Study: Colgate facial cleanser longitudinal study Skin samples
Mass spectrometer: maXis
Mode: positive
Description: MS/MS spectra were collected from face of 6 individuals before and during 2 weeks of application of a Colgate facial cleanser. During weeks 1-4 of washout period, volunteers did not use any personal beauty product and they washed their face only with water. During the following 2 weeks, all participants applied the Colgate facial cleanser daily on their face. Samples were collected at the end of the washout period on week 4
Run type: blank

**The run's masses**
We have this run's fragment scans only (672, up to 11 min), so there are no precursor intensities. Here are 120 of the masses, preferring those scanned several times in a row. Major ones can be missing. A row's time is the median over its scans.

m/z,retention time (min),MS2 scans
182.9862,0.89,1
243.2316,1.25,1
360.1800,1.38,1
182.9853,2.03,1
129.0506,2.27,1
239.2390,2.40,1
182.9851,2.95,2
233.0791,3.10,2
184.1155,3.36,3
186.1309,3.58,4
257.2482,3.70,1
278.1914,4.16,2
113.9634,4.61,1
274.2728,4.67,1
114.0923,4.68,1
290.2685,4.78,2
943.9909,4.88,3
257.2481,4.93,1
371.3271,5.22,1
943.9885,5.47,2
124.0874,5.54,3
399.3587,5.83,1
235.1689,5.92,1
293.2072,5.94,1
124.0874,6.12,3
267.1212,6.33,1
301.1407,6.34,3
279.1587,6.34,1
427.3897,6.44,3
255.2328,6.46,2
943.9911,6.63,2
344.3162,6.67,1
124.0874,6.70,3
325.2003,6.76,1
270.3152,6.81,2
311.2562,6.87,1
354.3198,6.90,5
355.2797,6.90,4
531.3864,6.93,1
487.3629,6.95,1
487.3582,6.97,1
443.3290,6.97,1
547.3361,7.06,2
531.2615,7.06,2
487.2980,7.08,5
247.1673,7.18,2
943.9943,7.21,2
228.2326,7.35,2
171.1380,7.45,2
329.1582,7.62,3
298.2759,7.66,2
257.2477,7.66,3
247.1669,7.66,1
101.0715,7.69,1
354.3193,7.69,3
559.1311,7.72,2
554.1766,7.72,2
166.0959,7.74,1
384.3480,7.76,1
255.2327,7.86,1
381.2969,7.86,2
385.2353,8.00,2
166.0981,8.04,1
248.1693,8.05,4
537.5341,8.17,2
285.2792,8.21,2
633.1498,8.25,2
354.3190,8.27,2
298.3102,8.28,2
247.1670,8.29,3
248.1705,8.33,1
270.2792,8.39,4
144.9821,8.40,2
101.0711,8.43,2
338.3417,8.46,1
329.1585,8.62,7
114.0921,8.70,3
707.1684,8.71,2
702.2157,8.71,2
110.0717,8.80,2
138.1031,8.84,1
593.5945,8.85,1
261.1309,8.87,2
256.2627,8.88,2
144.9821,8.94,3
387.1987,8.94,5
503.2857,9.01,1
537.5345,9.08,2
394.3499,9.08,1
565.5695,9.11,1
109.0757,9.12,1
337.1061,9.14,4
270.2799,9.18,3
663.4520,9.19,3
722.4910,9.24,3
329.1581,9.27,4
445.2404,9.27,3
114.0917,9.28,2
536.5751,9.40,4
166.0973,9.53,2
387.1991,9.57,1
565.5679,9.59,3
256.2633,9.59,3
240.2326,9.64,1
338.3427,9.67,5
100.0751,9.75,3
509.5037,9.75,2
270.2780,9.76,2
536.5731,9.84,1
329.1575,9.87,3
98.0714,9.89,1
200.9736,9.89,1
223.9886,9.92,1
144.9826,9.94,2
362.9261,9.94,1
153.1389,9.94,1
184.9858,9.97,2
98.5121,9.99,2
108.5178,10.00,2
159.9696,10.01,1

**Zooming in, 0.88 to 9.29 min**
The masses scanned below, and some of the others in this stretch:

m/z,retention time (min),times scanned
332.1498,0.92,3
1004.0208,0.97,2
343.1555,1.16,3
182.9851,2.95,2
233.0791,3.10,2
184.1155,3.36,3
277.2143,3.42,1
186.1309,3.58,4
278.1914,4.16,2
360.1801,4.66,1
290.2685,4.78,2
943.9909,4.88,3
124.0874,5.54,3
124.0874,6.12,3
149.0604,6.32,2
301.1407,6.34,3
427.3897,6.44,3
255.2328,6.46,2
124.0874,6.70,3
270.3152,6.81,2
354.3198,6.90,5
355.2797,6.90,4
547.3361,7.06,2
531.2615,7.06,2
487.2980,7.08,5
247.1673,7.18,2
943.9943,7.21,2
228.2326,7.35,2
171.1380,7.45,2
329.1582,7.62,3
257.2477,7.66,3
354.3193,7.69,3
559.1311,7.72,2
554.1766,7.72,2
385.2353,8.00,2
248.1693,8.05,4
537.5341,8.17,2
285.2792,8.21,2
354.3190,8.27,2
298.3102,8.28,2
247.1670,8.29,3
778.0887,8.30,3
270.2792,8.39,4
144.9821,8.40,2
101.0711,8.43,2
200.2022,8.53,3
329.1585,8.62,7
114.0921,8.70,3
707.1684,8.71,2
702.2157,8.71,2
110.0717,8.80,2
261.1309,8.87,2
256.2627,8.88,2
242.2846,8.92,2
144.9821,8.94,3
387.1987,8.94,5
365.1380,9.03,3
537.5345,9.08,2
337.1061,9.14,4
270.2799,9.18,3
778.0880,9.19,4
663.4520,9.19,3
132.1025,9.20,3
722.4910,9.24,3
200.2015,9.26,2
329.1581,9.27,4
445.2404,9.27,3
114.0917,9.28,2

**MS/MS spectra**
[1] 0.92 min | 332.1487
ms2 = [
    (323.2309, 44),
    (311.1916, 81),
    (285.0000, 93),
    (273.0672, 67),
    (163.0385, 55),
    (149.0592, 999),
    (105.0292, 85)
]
Best structure, with high confidence: Diethylene glycol dibenzoate, O=C(OCCOCCOC(=O)c1ccccc1)c1ccccc1 (C18H18O5, [M+NH4]+). Class: Benzene and substituted derivatives. This scan alone may not settle the call.
Peak formulas, by exact mass: m/z 149.0592 C9H9O2+ (piece *CCOC(=O)c1ccccc1) | m/z 163.0385 C9H7O3+
Chance of each structure for C18H18O5 [M+NH4]+: 0.91 Diethylene glycol dibenzoate, O=C(OCCOCCOC(=O)c1ccccc1)c1ccccc1 | 0.09 none of these

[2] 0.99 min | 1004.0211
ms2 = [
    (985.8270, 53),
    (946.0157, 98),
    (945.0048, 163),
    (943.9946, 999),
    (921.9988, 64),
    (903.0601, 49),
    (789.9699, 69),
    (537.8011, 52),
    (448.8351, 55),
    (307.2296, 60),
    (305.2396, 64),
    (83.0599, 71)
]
Precursor loses C2H4O2 to 943.9946. Fragments with one fitting formula: 83.0599 C4H7N2+. No formula scored well. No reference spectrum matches.

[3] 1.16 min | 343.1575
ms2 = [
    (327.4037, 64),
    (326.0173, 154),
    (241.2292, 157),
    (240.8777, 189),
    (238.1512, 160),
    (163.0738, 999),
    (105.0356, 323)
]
Tentative formulas, best first: C18H23N4OS+, score 0.26. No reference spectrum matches.

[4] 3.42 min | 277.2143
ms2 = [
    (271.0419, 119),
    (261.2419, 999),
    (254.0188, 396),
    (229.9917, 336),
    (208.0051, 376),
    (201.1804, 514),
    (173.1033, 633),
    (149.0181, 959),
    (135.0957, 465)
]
The ion is C16H30NaO2+. This ion alone may not settle the call. Much of the strong signal is not assigned to this ion.

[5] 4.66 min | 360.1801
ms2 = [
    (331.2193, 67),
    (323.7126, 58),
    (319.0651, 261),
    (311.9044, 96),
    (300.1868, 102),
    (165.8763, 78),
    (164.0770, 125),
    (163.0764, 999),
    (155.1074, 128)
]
Best ion formula, uncertain: C20H26NO5+.
Peak formulas, by exact mass: m/z 155.1074 C9H15O2+ | m/z 163.0764 C10H11O2+

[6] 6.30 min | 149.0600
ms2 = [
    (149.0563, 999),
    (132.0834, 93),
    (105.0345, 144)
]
Best ion formula, uncertain: C9H9O2+. May be an in-source fragment.
Peak formulas, by exact mass: m/z 105.0345 C7H5O+ (C2H4O lost)

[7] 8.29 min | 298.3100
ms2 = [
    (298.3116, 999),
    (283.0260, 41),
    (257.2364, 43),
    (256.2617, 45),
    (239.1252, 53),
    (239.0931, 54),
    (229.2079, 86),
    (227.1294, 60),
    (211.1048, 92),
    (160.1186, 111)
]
Best ion formula, uncertain: C19H40NO+.

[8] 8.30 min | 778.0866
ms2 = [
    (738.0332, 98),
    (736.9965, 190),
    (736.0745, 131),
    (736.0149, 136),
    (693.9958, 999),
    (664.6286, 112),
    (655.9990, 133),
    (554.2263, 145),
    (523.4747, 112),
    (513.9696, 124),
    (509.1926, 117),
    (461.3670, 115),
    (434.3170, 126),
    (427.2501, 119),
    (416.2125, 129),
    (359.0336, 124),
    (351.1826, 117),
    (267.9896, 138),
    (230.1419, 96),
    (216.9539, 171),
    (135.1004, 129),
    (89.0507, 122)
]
Precursor loses C2H2O to 736.0745. Fragments with one fitting formula: 135.1004 C6H15O3+. No formula scored well. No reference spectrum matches.

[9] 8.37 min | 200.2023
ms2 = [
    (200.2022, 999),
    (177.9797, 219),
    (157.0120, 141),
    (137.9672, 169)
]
Best ion formula, uncertain: C12H26NO+. This scan alone may not settle the call.

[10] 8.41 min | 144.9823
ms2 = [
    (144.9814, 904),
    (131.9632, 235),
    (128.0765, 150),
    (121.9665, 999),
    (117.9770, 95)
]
Best ion formula, uncertain: C5H2N2NaS+. This scan alone may not settle the call. Much of the strong signal is not assigned to this ion.

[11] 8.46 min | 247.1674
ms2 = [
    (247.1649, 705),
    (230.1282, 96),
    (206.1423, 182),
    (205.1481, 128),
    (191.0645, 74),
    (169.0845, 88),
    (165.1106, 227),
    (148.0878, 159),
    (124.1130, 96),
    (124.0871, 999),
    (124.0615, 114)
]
Best ion formula, uncertain: C12H19N6+. This scan alone may not settle the call.
Peak formulas, by exact mass: m/z 124.0871 C6H10N3+ | m/z 124.1130 C8H14N+ | m/z 148.0878 C8H10N3+ (C4H9N3 lost) | m/z 247.1649 precursor

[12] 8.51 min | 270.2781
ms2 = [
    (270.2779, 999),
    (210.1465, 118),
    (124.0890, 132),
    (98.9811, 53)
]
Best ion formula, uncertain: C17H36NO+. This scan alone may not settle the call.

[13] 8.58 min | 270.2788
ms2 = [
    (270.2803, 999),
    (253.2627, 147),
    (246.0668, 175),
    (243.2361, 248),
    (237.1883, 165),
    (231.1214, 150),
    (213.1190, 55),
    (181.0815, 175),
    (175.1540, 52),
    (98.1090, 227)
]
Best ion formula, uncertain: C17H36NO+. This scan alone may not settle the call.

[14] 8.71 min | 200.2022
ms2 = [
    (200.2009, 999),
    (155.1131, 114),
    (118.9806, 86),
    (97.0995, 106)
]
Best ion formula, uncertain: C12H26NO+. This scan alone may not settle the call.

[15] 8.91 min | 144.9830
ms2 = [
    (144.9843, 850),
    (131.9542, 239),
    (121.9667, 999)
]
Best ion formula, uncertain: C5H2N2NaS+. This scan alone may not settle the call. Much of the strong signal is not assigned to this ion.

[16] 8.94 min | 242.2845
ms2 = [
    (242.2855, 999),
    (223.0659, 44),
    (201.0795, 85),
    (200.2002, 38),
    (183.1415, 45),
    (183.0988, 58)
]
Best ion formula, uncertain: C16H36N+.

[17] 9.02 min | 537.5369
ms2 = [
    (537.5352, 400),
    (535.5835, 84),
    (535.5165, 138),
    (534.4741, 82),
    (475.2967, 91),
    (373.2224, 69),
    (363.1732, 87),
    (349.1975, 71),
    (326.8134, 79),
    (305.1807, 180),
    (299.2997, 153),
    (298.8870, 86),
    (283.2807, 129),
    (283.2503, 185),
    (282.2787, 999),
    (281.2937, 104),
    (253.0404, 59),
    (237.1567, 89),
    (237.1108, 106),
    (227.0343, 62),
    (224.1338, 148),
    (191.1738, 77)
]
Best ion formula, uncertain: C34H69N2O2+.
Peak formulas, by exact mass: m/z 191.1738 C9H23N2O2+ | m/z 281.2937 C18H37N2+ | m/z 282.2787 C18H36NO+ | m/z 537.5352 precursor
Chance of each structure for C34H68N2O2 [M+H]+: 0.38 N-[2-(hexadecanoylamino)ethyl]hexadecanamide, CCCCCCCCCCCCCCCC(=O)NCCNC(=O)CCCCCCCCCCCCCCC | 0.06 2-hexyl-N-[2-(2-hexyldecanoylamino)ethyl]decanamide, CCCCCCCCC(CCCCCC)C(=O)NCCNC(=O)C(CCCCCC)CCCCCCCC | 0.56 none of these

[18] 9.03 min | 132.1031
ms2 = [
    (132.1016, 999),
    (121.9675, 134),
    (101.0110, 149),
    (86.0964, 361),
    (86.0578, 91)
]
Likely formula C6H13NO2 ([M+H]+, ion C6H14NO2+).

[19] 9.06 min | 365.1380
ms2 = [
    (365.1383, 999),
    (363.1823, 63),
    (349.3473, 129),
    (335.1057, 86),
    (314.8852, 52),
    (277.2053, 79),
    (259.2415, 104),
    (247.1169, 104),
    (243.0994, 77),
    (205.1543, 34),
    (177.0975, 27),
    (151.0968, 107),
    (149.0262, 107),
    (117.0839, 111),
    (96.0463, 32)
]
Best ion formula, uncertain: C20H22NaO5+. This scan alone may not settle the call.

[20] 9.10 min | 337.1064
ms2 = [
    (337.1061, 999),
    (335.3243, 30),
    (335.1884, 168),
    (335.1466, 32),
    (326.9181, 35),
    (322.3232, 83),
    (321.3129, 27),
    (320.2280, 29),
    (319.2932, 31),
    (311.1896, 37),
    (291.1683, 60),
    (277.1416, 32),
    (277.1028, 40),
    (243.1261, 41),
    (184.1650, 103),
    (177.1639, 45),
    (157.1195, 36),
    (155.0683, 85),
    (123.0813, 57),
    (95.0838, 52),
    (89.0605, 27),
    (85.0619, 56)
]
Fragments with one fitting formula: 123.0813 C8H11O+, 89.0605 C4H9O2+. No formula scored well. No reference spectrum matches.

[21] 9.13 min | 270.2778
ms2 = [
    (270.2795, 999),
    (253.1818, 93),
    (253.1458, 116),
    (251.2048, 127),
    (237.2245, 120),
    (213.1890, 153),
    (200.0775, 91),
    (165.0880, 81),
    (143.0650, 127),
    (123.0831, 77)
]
Best ion formula, uncertain: C17H36NO+. This scan alone may not settle the call.

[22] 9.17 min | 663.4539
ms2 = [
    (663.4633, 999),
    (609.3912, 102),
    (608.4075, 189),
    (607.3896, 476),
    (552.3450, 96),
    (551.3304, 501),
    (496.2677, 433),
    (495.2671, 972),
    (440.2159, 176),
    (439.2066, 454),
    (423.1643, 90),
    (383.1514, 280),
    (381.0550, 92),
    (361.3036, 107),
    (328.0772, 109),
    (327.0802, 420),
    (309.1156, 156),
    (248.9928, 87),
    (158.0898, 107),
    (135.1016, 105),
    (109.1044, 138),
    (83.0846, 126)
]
Precursor loses C4H8 to 607.3896. Fragments with one fitting formula: 135.1016 C6H15O3+, 83.0846 C6H11+. No formula scored well. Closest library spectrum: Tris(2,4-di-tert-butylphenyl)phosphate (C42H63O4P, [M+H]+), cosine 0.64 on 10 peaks; too weak to name it.

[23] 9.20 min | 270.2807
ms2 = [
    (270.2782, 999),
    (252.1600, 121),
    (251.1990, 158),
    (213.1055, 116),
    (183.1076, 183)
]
Best ion formula, uncertain: C17H36NO+. This scan alone may not settle the call.

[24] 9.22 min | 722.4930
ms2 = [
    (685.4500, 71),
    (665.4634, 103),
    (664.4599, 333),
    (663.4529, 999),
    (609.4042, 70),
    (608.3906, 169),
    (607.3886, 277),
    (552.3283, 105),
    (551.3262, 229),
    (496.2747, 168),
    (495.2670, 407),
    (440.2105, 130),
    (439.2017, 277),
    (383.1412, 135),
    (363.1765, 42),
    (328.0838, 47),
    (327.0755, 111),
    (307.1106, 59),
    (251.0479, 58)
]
Best ion formula, uncertain: C44H69NO5P+.
Peak formulas, by exact mass: m/z 327.0755 C18H16O4P+ | m/z 363.1765 C27H23O+ | m/z 439.2017 C26H32O4P+ | m/z 495.2670 C30H40O4P+ | m/z 551.3262 C34H48O4P+ | m/z 607.3886 C38H56O4P+ | m/z 609.4042 C38H58O4P+ | m/z 663.4529 C42H64O4P+ (C2H5NO lost)

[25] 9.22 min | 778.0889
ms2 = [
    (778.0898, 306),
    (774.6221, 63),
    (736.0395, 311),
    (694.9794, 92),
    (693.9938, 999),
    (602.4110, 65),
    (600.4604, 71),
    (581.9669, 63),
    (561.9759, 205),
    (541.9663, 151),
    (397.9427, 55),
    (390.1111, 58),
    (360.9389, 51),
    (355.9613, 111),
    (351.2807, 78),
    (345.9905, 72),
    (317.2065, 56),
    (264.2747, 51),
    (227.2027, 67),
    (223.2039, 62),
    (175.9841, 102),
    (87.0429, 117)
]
Precursor loses C3H6 to 736.0395. Fragments with one fitting formula: 87.0429 C4H7O2+. No formula scored well. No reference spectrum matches.

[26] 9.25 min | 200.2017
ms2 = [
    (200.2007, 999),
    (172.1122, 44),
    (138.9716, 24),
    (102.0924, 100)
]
Best ion formula, uncertain: C12H26NO+.
Peak formulas, by exact mass: m/z 102.0924 C5H12NO+ (C7H14 lost) | m/z 200.2007 precursor
Chance of each structure for C12H25NO [M+H]+: 0.32 Dodecanamide, CCCCCCCCCCCC(N)=O | 0.68 none of these

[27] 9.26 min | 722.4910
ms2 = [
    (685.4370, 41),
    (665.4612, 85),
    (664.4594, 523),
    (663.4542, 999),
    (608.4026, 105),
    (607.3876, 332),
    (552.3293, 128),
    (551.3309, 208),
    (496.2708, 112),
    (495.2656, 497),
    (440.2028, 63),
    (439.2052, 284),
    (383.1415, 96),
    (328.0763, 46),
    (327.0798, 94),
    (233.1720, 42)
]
Best ion formula, uncertain: C44H69NO5P+.
Peak formulas, by exact mass: m/z 439.2052 C26H32O4P+ | m/z 495.2656 C30H40O4P+ | m/z 551.3309 C34H48O4P+ | m/z 607.3876 C38H56O4P+ | m/z 663.4542 C42H64O4P+ (C2H5NO lost)

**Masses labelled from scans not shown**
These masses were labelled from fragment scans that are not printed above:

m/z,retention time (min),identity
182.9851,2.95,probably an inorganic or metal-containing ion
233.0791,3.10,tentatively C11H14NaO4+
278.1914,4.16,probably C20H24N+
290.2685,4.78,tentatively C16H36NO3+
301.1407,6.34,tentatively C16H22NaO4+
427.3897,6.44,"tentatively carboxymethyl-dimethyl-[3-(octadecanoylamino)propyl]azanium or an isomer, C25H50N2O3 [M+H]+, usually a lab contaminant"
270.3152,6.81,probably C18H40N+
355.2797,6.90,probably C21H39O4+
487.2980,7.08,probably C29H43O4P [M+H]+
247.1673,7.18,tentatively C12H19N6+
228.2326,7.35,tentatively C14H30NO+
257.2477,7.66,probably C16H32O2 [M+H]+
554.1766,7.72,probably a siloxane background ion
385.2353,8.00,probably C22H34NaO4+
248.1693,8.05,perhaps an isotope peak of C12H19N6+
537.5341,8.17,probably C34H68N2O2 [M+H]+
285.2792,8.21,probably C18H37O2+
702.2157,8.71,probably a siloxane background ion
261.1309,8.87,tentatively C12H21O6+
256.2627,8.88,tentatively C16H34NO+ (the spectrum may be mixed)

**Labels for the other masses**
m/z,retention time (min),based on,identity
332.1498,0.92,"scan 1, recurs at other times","likely Diethylene glycol dibenzoate, C18H18O5 [M+NH4]+, usually a lab contaminant (perhaps background, or a peak's tail)"
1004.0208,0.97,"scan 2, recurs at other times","unlabelled (perhaps background, or a peak's tail)"
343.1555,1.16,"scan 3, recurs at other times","unlabelled (perhaps background, or a peak's tail)"
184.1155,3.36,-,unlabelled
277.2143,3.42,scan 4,probably C16H30NaO2+ (the spectrum may be mixed)
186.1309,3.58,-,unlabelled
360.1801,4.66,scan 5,tentatively C20H26NO5+
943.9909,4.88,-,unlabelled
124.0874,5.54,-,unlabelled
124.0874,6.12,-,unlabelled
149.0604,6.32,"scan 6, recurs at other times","tentatively C9H9O2+ (perhaps background, or a peak's tail)"
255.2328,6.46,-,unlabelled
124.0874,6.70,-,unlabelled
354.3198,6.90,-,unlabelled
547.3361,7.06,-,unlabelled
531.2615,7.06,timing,probably [M+2Na-H]+ of the molecule that gives 487.2980 (C29H43O4P)
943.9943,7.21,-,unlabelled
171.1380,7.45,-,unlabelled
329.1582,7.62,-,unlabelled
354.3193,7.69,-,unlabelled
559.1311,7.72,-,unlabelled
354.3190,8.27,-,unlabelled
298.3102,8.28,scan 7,tentatively C19H40NO+
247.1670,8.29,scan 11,tentatively C12H19N6+
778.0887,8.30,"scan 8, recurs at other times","unlabelled (perhaps background, or a peak's tail)"
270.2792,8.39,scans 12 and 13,tentatively C17H36NO+
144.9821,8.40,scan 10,tentatively C5H2N2NaS+ (the spectrum may be mixed)
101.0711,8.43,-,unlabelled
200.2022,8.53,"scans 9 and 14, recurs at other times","tentatively C12H26NO+ (perhaps background, or a peak's tail)"
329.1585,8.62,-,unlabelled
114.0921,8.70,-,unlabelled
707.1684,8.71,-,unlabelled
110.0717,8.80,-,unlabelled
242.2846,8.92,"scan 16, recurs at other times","tentatively C16H36N+ (perhaps background, or a peak's tail)"
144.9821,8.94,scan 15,tentatively C5H2N2NaS+ (the spectrum may be mixed)
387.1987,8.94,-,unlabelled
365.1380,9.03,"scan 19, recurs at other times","tentatively C20H22NaO5+ (perhaps background, or a peak's tail)"
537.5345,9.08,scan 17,tentatively C34H69N2O2+
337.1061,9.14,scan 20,unlabelled
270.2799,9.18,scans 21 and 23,tentatively C17H36NO+
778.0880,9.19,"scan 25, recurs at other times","unlabelled (perhaps background, or a peak's tail)"
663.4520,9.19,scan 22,unlabelled
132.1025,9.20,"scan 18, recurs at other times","probably C6H13NO2 [M+H]+ (perhaps background, or a peak's tail)"
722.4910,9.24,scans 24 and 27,tentatively C44H69NO5P+
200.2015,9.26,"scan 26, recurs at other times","tentatively C12H26NO+ (perhaps background, or a peak's tail)"
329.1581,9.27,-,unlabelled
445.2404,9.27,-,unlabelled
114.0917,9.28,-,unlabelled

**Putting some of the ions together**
- At 7.08 min, 2 masses probably come from one molecule, C29H43O4P: 487.2980 [M+H]+ and 531.2615 [M+2Na-H]+.